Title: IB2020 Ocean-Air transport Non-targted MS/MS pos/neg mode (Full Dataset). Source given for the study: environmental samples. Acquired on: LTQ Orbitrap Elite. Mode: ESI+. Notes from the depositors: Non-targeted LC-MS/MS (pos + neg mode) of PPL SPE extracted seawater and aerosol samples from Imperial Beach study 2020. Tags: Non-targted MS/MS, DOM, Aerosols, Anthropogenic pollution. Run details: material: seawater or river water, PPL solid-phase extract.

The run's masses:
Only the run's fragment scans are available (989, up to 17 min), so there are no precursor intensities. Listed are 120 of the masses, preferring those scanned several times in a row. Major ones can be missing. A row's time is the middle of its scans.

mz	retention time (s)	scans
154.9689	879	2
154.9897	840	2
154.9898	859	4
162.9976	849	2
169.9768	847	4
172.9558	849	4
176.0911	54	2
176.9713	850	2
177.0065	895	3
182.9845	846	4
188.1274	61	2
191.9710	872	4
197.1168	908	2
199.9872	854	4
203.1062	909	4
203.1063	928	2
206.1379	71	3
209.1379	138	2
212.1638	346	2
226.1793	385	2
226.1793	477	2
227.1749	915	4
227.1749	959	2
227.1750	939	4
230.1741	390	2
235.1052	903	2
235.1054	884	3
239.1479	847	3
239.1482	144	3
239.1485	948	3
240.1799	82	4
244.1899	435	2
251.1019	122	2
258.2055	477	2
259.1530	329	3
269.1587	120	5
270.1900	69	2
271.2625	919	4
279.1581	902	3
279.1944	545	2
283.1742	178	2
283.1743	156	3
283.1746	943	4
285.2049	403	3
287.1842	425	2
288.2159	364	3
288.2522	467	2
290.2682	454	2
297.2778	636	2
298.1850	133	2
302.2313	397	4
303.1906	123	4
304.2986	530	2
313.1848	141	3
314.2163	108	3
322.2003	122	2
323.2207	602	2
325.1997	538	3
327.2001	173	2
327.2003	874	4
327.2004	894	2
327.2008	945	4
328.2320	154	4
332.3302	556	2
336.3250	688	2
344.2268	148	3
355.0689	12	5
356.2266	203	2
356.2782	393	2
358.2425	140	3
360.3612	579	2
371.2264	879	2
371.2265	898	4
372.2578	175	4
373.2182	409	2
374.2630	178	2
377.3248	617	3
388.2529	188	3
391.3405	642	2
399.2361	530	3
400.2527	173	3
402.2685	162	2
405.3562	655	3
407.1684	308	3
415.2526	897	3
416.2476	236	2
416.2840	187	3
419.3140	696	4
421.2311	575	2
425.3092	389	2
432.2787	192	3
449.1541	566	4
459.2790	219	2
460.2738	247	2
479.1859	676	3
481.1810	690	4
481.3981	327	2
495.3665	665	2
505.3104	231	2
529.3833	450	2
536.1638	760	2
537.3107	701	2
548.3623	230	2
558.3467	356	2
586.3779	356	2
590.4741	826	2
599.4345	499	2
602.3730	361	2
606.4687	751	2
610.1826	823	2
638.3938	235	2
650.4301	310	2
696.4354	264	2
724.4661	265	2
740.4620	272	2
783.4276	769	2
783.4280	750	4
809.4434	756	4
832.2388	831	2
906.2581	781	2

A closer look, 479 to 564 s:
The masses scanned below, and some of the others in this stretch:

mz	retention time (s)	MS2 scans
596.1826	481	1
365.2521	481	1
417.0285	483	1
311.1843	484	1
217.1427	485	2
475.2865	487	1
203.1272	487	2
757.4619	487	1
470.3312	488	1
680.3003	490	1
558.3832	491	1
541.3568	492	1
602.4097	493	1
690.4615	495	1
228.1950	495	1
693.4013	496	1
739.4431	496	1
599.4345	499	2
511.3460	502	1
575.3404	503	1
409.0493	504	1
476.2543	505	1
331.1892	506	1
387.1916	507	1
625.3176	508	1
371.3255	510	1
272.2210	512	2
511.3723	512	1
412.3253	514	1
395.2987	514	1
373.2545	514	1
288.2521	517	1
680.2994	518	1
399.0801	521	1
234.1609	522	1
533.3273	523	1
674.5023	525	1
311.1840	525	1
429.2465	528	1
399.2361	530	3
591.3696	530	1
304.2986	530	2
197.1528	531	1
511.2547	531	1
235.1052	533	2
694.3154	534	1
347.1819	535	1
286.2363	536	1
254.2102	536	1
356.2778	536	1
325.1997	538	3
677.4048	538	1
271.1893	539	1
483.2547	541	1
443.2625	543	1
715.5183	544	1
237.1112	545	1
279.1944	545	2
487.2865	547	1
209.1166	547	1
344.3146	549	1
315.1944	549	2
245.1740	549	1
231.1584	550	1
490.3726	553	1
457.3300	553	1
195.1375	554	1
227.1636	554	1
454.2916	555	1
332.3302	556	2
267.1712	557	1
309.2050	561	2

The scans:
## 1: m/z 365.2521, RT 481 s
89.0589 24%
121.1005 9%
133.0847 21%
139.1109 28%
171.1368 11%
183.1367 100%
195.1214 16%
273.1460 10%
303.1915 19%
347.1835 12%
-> Ion formula probably C18H37O7+.
Fragment ions: m/z 89.0589 C4H9O2+ | m/z 121.1005 C9H13+ | m/z 133.0847 C6H13O3+ | m/z 139.1109 C9H15O+ | m/z 171.1368 C10H19O2+ | m/z 183.1367 C11H19O2+ | m/z 195.1214 C8H19O5+

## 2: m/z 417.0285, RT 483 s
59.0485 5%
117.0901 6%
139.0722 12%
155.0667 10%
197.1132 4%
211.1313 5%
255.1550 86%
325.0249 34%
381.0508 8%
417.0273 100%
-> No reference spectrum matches. Formula: undetermined. Low-mass fragments fit 117.0901 C6H13O2+, 59.0485 C3H7O+.

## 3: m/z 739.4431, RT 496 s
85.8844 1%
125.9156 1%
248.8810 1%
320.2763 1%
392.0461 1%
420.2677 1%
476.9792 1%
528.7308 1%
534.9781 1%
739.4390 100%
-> Ion formula C34H68NaO15+; adduct and structure open. This ion alone may not settle the call.

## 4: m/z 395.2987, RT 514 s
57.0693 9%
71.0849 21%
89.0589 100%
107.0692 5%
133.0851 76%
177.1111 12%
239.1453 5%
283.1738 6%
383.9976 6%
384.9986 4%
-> Ion C20H43O7+, likely [M+H]+ of C20H42O7; structure open. Class: Organooxygen compounds.
Candidates for C20H42O7 [M+H]+, with the chance of each: CCCCCCCCOCCOCCOCCOCCOCCOCCO, p=46% | other, p=54%
Fragment ions: m/z 57.0693 C4H9+ | m/z 71.0849 C5H11+ | m/z 89.0589 C4H9O2+ | m/z 107.0692 C4H11O3+ | m/z 133.0851 C6H13O3+ | m/z 177.1111 C8H17O4+ | m/z 283.1738 C12H27O7+

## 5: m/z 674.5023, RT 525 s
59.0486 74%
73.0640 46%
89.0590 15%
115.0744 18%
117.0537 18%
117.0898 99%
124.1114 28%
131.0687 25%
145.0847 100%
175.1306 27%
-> Ion formula C33H72NO12+; adduct and structure open. Class: Organooxygen compounds.
Fragment ions: m/z 59.0486 C3H7O+ | m/z 73.0640 C4H9O+ | m/z 89.0590 C4H9O2+ | m/z 115.0744 C6H11O2+ | m/z 117.0537 C5H9O3+ | m/z 117.0898 C6H13O2+ | m/z 131.0687 C6H11O3+ | m/z 145.0847 C7H13O3+

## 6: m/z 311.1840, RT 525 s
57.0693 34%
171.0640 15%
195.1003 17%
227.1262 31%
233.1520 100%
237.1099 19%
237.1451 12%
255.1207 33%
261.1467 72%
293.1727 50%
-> Ion formula C17H27O5+; adduct and structure open.
Fragment ions: m/z 57.0693 C4H9+ | m/z 171.0640 C8H11O4+ | m/z 195.1003 C11H15O3+ | m/z 227.1262 C12H19O4+ (C5H8O lost) | m/z 233.1520 C15H21O2+ (C2H6O3 lost) | m/z 237.1099 C13H17O4+ (C4H10O lost) | m/z 255.1207 C13H19O5+ (C4H8 lost) | m/z 261.1467 C16H21O3+ | m/z 293.1727 C17H25O4+ (H2O lost)

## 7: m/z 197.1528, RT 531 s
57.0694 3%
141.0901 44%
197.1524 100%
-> Ion C12H21O2+, likely [M+H]+ of C12H20O2; structure open.
Fragment ions: m/z 57.0694 C4H9+ | m/z 141.0901 C8H13O2+ (C4H8 lost) | m/z 197.1524 C12H21O2+ precursor

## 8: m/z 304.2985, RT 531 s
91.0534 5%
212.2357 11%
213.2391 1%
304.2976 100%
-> [M]+ of C21H38N: Benzododecinium, CCCCCCCCCCCC[N+](C)(C)Cc1ccccc1, or an isomer much like it. Class: Benzene and substituted derivatives.
Fragment ions: m/z 91.0534 C7H7+ | m/z 212.2357 C14H30N+ (C7H8 lost) | m/z 304.2976 C21H38N+ precursor

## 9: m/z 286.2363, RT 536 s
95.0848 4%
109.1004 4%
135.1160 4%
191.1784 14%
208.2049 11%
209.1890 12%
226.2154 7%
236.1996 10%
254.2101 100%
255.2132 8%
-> Ion C16H32NO3+, likely [M+H]+ of C16H31NO3; structure open.
Fragment ions: m/z 95.0848 C7H11+ | m/z 109.1004 C8H13+ | m/z 135.1160 C10H15+ | m/z 191.1784 C14H23+ | m/z 208.2049 C14H26N+ (C2H6O3 lost) | m/z 209.1890 C14H25O+ (C2H7NO2 lost) | m/z 226.2154 C14H28NO+ (C2H4O2 lost) | m/z 236.1996 C15H26NO+ | m/z 254.2101 C15H28NO2+ (CH4O lost)

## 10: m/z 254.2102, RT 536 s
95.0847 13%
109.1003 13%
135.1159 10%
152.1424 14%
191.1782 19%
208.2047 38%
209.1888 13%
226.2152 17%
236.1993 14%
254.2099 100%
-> Ion formula C15H28NO2+; adduct and structure open.
Fragment ions: m/z 95.0847 C7H11+ | m/z 109.1003 C8H13+ | m/z 135.1159 C10H15+ | m/z 152.1424 C10H18N+ | m/z 191.1782 C14H23+ (CH5NO2 lost) | m/z 208.2047 C14H26N+ (CH2O2 lost) | m/z 209.1888 C14H25O+ (CH3NO lost) | m/z 226.2152 C14H28NO+ (CO lost) | m/z 236.1993 C15H26NO+ (H2O lost) | m/z 254.2099 C15H28NO2+ precursor

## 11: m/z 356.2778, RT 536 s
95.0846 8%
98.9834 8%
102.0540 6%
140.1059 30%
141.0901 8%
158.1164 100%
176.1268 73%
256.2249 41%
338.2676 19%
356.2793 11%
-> Ion formula C20H38NO4+; adduct and structure open.
Fragment ions: m/z 95.0846 C7H11+ | m/z 102.0540 C4H8NO2+ | m/z 140.1059 C8H14NO+ | m/z 141.0901 C8H13O2+ | m/z 158.1164 C8H16NO2+ | m/z 176.1268 C8H18NO3+ | m/z 256.2249 C15H30NO2+ | m/z 338.2676 C20H36NO3+ (H2O lost) | m/z 356.2793 C20H38NO4+ precursor

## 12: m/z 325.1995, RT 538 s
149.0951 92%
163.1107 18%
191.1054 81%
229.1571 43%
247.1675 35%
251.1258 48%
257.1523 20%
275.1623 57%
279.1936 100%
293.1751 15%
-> Ion formula C18H29O5+; adduct and structure open.
Fragment ions: m/z 149.0951 C10H13O+ | m/z 163.1107 C11H15O+ | m/z 191.1054 C12H15O2+ | m/z 229.1571 C16H21O+ | m/z 247.1675 C16H23O2+ (C2H6O3 lost) | m/z 251.1258 C14H19O4+ (C4H10O lost) | m/z 257.1523 C17H21O2+ | m/z 275.1623 C17H23O3+ | m/z 279.1936 C17H27O3+ (CH2O2 lost)

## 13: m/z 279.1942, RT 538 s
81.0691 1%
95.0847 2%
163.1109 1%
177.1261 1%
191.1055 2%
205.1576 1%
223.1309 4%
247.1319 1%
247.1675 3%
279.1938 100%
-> Ion formula C17H27O3+; adduct and structure open.
Fragment ions: m/z 81.0691 C6H9+ | m/z 95.0847 C7H11+ | m/z 163.1109 C11H15O+ | m/z 177.1261 C12H17O+ | m/z 191.1055 C12H15O2+ (C5H12O lost) | m/z 205.1576 C14H21O+ (C3H6O2 lost) | m/z 223.1309 C13H19O3+ (C4H8 lost) | m/z 247.1675 C16H23O2+ (CH4O lost) | m/z 279.1938 C17H27O3+ precursor

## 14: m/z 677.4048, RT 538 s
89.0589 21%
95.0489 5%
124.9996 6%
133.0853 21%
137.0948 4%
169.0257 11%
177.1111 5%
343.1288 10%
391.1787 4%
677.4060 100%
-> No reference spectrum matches. Formula: undetermined. Low-mass fragments fit 137.0948 C9H13O+, 133.0853 C6H13O3+, 95.0489 C6H7O+, 89.0589 C4H9O2+. Possible markers: 133.0853 (polyethylene glycol unit), 89.0589 (polyethylene glycol unit).

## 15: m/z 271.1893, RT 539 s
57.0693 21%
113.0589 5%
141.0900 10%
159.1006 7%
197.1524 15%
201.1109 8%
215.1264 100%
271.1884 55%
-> Ion C15H27O4+, likely [M+H]+ of C15H26O4; structure open.
Fragment ions: m/z 57.0693 C4H9+ | m/z 113.0589 C6H9O2+ | m/z 141.0900 C8H13O2+ | m/z 159.1006 C8H15O3+ | m/z 197.1524 C12H21O2+ (C3H6O2 lost) | m/z 201.1109 C10H17O4+ (C5H10 lost) | m/z 215.1264 C11H19O4+ (C4H8 lost) | m/z 271.1884 C15H27O4+ precursor

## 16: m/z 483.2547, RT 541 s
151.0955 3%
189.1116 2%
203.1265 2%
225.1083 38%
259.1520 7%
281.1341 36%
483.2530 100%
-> Ion C23H40NaO9+, likely [M+Na]+ of C23H40O9; structure open. Class: Glycerolipids.
Fragment ions: m/z 151.0955 C6H15O4+ | m/z 189.1116 C9H17O4+ | m/z 203.1265 C10H19O4+ | m/z 225.1083 C10H18NaO4+ | m/z 259.1520 C13H23O5+ | m/z 281.1341 C13H22NaO5+ | m/z 483.2530 C23H40NaO9+ precursor

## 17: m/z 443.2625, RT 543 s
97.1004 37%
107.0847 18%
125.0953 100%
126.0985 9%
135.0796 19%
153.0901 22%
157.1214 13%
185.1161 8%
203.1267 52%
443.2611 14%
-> Ion C23H39O8+, likely [M+H]+ of C23H38O8; structure open.
Fragment ions: m/z 97.1004 C7H13+ | m/z 107.0847 C8H11+ | m/z 125.0953 C8H13O+ | m/z 135.0796 C9H11O+ | m/z 153.0901 C9H13O2+ | m/z 157.1214 C9H17O2+ | m/z 185.1161 C10H17O3+ | m/z 203.1267 C10H19O4+ | m/z 443.2611 C23H39O8+ precursor

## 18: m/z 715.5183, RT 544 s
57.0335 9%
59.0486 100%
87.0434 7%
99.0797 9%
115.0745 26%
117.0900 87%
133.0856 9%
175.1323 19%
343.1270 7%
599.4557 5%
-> [M+H]+ of C36H74O13, probably PPG (12), CC(O)COC(C)COC(C)COC(C)COC(C)COC(C)COC(C)COC(C)COC(C)COC(C)COC(C)COC(C)CO. Class: Organooxygen compounds.
Candidates for C36H74O13 [M+H]+, with the chance of each: PPG (12), CC(O)COC(C)COC(C)COC(C)COC(C)COC(C)COC(C)COC(C)COC(C)COC(C)COC(C)COC(C)CO, p=81% | other, p=19%
Fragment ions: m/z 57.0335 C3H5O+ | m/z 59.0486 C3H7O+ | m/z 87.0434 C4H7O2+ | m/z 99.0797 C6H11O+ | m/z 115.0745 C6H11O2+ | m/z 117.0900 C6H13O2+ | m/z 133.0856 C6H13O3+ | m/z 175.1323 C9H19O3+

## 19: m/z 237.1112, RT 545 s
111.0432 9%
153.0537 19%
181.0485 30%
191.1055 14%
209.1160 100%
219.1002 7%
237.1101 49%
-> Ion formula C13H17O4+; adduct and structure open.
Fragment ions: m/z 111.0432 C6H7O2+ | m/z 153.0537 C8H9O3+ (C5H8O lost) | m/z 181.0485 C9H9O4+ (C4H8 lost) | m/z 191.1055 C12H15O2+ (CH2O2 lost) | m/z 209.1160 C12H17O3+ (CO lost) | m/z 219.1002 C13H15O3+ (H2O lost) | m/z 237.1101 C13H17O4+ precursor

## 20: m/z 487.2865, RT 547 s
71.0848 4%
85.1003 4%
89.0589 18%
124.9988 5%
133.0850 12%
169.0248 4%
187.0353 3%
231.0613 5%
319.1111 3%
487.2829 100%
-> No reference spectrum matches. Formula: undetermined. Low-mass fragments fit 133.0850 C6H13O3+, 89.0589 C4H9O2+, 85.1003 C6H13+, 71.0848 C5H11+. Possible markers: 133.0850 (polyethylene glycol unit), 89.0589 (polyethylene glycol unit).

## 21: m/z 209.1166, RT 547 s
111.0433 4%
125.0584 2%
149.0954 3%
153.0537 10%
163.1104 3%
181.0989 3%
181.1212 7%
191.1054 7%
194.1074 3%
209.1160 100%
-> Ion formula C12H17O3+; adduct and structure open.
Fragment ions: m/z 111.0433 C6H7O2+ (C6H10O lost) | m/z 125.0584 C7H9O2+ (C5H8O lost) | m/z 149.0954 C10H13O+ (C2H4O2 lost) | m/z 153.0537 C8H9O3+ (C4H8 lost) | m/z 163.1104 C11H15O+ (CH2O2 lost) | m/z 181.1212 C11H17O2+ (CO lost) | m/z 191.1054 C12H15O2+ (H2O lost) | m/z 209.1160 C12H17O3+ precursor

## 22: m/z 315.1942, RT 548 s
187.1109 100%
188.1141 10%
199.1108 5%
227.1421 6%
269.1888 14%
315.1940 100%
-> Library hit: 1,4a-dimethyl-9-oxo-7-propan-2-yl-3,4,10,10a-tetrahydro-2H-phenanthrene-1-carboxylic acid; C20H26O3; [M+H]+; CC(C)c1ccc2c(c1)C(=O)CC1C(C)(C(=O)O)CCCC21C. Stereochemistry is not determined. Class: Lipids and lipid-like molecules > Prenol lipids.
Fragment ions: m/z 187.1109 C13H15O+ | m/z 199.1108 C14H15O+ | m/z 227.1421 C16H19O+ (C4H8O2 lost) | m/z 269.1888 C19H25O+ (CH2O2 lost) | m/z 315.1940 C20H27O3+ precursor

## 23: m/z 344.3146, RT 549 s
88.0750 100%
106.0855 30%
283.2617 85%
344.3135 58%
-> Tentatively N,N-bis(2-hydroxyethyl)hexadecanamide, CCCCCCCCCCCCCCCC(=O)N(CCO)CCO or a related isomer (C20H41NO3, [M+H]+). Class: Fatty Acyls.
Candidates for C20H41NO3 [M+H]+, with the chance of each: N,N-bis(2-hydroxyethyl)hexadecanamide, CCCCCCCCCCCCCCCC(=O)N(CCO)CCO, p=49% | 2-(2-hydroxyethylamino)ethyl hexadecanoate, CCCCCCCCCCCCCCCC(=O)OCCNCCO (in silico), p=4% | other, p=47%
Fragment ions: m/z 88.0750 C4H10NO+ | m/z 106.0855 C4H12NO2+ | m/z 283.2617 C18H35O2+ (C2H7NO lost) | m/z 344.3135 C20H42NO3+ precursor

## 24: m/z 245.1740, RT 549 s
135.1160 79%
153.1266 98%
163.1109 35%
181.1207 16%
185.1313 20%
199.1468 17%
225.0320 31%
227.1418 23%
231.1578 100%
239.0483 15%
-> Ion C13H25O4+, likely [M+H]+ of C13H24O4; structure open.
Candidates for C13H24O4 [M+H]+, with the chance of each: Brassylic acid, O=C(O)CCCCCCCCCCCC(=O)O, p=11% | Dimethyl undecanedioate, COC(=O)CCCCCCCCCC(=O)OC, p=3% | other, p=86%
Fragment ions: m/z 135.1160 C10H15+ | m/z 153.1266 C10H17O+ (C3H8O3 lost) | m/z 163.1109 C11H15O+ | m/z 181.1207 C11H17O2+ | m/z 231.1578 C12H23O4+ (CH2 lost)

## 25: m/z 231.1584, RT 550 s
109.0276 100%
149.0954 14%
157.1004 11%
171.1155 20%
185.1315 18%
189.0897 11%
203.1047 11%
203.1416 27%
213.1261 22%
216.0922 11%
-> Ion formula probably C12H23O4+. The call may need more than this one scan.

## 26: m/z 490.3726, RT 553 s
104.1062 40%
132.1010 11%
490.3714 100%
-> [M+H]+ of C26H51NO7; probably LDGCC 16:0, CCCCCCCCCCCCCCCC(=O)OCC(O)COC(OCC[N+](C)(C)C)C(=O)[O-] or a near isomer.
Fragment ions: m/z 104.1062 C5H14NO+ | m/z 132.1010 C6H14NO2+ | m/z 490.3714 C26H52NO7+ precursor

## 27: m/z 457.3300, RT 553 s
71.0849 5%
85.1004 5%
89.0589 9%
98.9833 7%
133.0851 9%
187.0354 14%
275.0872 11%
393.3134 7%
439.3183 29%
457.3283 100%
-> Ion formula C29H45O4+; adduct and structure open.
Fragment ions: m/z 71.0849 C5H11+ | m/z 85.1004 C6H13+ | m/z 393.3134 C28H41O+ (CH2O2 + H2O lost) | m/z 439.3183 C29H43O3+ (H2O lost) | m/z 457.3283 C29H45O4+ precursor

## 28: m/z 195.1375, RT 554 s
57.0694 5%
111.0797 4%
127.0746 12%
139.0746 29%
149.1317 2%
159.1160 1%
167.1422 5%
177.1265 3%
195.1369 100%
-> Ion formula C12H19O2+; adduct and structure open.
Fragment ions: m/z 57.0694 C4H9+ | m/z 111.0797 C7H11O+ (C5H8O lost) | m/z 127.0746 C7H11O2+ (C5H8 lost) | m/z 139.0746 C8H11O2+ (C4H8 lost) | m/z 149.1317 C11H17+ (CH2O2 lost) | m/z 159.1160 C12H15+ (2 H2O lost) | m/z 167.1422 C11H19O+ (CO lost) | m/z 177.1265 C12H17O+ (H2O lost) | m/z 195.1369 C12H19O2+ precursor

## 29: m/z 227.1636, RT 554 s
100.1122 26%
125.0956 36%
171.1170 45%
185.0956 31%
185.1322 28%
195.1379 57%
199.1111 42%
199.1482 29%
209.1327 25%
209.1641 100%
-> Ion formula C13H23O3+; adduct and structure open. This scan alone may not settle the call.

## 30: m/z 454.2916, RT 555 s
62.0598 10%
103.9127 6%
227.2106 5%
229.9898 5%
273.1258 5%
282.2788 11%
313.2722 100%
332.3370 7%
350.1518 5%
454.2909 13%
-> [M+H]+ of LPE 16:0, C21H44NO7P (rule-based lipid annotation).
Fragment ions: m/z 62.0598 C2H8NO+ | m/z 313.2722 C19H37O3+ | m/z 454.2909 C21H45NO7P+ precursor

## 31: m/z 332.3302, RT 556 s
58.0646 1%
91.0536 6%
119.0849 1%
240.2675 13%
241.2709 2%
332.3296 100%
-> Ion formula C23H42N+; adduct and structure open. Class: Benzene and substituted derivatives.
Fragment ions: m/z 58.0646 C3H8N+ | m/z 91.0536 C7H7+ | m/z 119.0849 C9H11+ | m/z 240.2675 C16H34N+ (C7H8 lost) | m/z 332.3296 C23H42N+ precursor

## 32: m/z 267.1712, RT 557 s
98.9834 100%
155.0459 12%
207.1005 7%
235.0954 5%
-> [M+H]+ of C12H27O4P: Tributyl phosphate, CCCCOP(=O)(OCCCC)OCCCC. Class: Organic phosphoric acids and derivatives.
Candidates for C12H27O4P [M+H]+, with the chance of each: Tributyl phosphate, CCCCOP(=O)(OCCCC)OCCCC, p=90% | other, p=10%
Fragment ions: m/z 98.9834 H4O4P+ | m/z 155.0459 C4H12O4P+

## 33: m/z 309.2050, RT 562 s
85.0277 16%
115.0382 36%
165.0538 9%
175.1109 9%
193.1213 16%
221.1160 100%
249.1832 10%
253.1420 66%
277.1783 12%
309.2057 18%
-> Ion formula C18H29O4+; adduct and structure open.
Fragment ions: m/z 85.0277 C4H5O2+ | m/z 115.0382 C5H7O3+ | m/z 165.0538 C9H9O3+ | m/z 175.1109 C12H15O+ | m/z 193.1213 C12H17O2+ | m/z 221.1160 C13H17O3+ (C5H12O lost) | m/z 249.1832 C16H25O2+ (C2H4O2 lost) | m/z 253.1420 C14H21O4+ (C4H8 lost) | m/z 277.1783 C17H25O3+ (CH4O lost) | m/z 309.2057 C18H29O4+ precursor

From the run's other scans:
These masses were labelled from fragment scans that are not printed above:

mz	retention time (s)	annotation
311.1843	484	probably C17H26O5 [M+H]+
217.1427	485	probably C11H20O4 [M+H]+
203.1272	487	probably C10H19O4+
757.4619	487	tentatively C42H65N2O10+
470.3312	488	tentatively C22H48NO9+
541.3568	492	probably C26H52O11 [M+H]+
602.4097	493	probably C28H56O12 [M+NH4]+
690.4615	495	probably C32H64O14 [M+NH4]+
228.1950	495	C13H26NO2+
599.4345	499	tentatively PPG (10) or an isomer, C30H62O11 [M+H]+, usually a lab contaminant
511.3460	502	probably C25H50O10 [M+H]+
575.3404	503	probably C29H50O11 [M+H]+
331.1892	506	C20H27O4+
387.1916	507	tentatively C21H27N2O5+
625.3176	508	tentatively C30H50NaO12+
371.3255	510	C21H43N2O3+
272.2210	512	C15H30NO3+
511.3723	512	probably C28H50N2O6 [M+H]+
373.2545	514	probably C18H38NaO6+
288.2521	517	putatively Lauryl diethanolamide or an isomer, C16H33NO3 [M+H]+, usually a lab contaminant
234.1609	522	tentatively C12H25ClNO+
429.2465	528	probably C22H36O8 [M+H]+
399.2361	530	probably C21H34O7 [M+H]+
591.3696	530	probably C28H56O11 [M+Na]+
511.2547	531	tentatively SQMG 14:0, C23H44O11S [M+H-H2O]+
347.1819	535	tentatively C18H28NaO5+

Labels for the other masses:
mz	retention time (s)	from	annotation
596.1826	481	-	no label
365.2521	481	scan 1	tentatively C18H37O7+
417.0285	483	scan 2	no label
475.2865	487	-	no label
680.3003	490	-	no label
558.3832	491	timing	probably [M+NH4]+ of the molecule that gives 541.3568 (C26H52O11)
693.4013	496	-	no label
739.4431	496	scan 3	probably C34H68NaO15+
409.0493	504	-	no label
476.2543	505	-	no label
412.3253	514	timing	probably [M+NH4]+ of the molecule that gives 395.2987 (C20H42O7)
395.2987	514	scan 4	probably C20H42O7 [M+H]+
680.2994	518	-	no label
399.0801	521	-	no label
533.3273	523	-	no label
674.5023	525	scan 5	C33H72NO12+
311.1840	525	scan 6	C17H27O5+
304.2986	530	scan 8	Benzododecinium or an isomer, C21H38N [M]+, usually a lab contaminant
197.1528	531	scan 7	probably C12H20O2 [M+H]+
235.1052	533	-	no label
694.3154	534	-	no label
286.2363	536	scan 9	probably C16H31NO3 [M+H]+
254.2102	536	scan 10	C15H28NO2+
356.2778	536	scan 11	C20H38NO4+
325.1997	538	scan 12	C18H29O5+
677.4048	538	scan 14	no label
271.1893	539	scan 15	probably C15H26O4 [M+H]+
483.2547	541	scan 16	probably C23H40O9 [M+Na]+
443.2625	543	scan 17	probably C23H38O8 [M+H]+
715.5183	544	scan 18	likely PPG (12), C36H74O13 [M+H]+, usually a lab contaminant
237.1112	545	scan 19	C13H17O4+
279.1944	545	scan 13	C17H27O3+
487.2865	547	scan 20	no label
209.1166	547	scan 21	C12H17O3+
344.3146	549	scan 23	tentatively N,N-bis(2-hydroxyethyl)hexadecanamide or an isomer, C20H41NO3 [M+H]+, usually a lab contaminant
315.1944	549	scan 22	putatively 1,4a-dimethyl-9-oxo-7-propan-2-yl-3,4,10,10a-tetrahydro-2H-phenanthrene-1-carboxylic acid, C20H26O3 [M+H]+
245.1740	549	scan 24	probably C13H24O4 [M+H]+
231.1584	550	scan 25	tentatively C12H23O4+
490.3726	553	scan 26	likely LDGCC 16:0 or an isomer, C26H51NO7 [M+H]+
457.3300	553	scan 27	C29H45O4+
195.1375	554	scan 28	C12H19O2+
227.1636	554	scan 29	probably C13H23O3+
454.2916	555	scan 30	LPE 16:0, C21H44NO7P [M+H]+
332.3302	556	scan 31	C23H42N+
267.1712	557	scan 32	Tributyl phosphate, C12H27O4P [M+H]+, usually a lab contaminant
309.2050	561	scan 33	C18H29O4+

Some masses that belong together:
- At 492 s, 2 masses probably come from one molecule, C26H52O11: 541.3568 [M+H]+ and 558.3832 [M+NH4]+.
- At 514 s, 2 masses probably come from one molecule, C20H42O7: 395.2987 [M+H]+ and 412.3253 [M+NH4]+.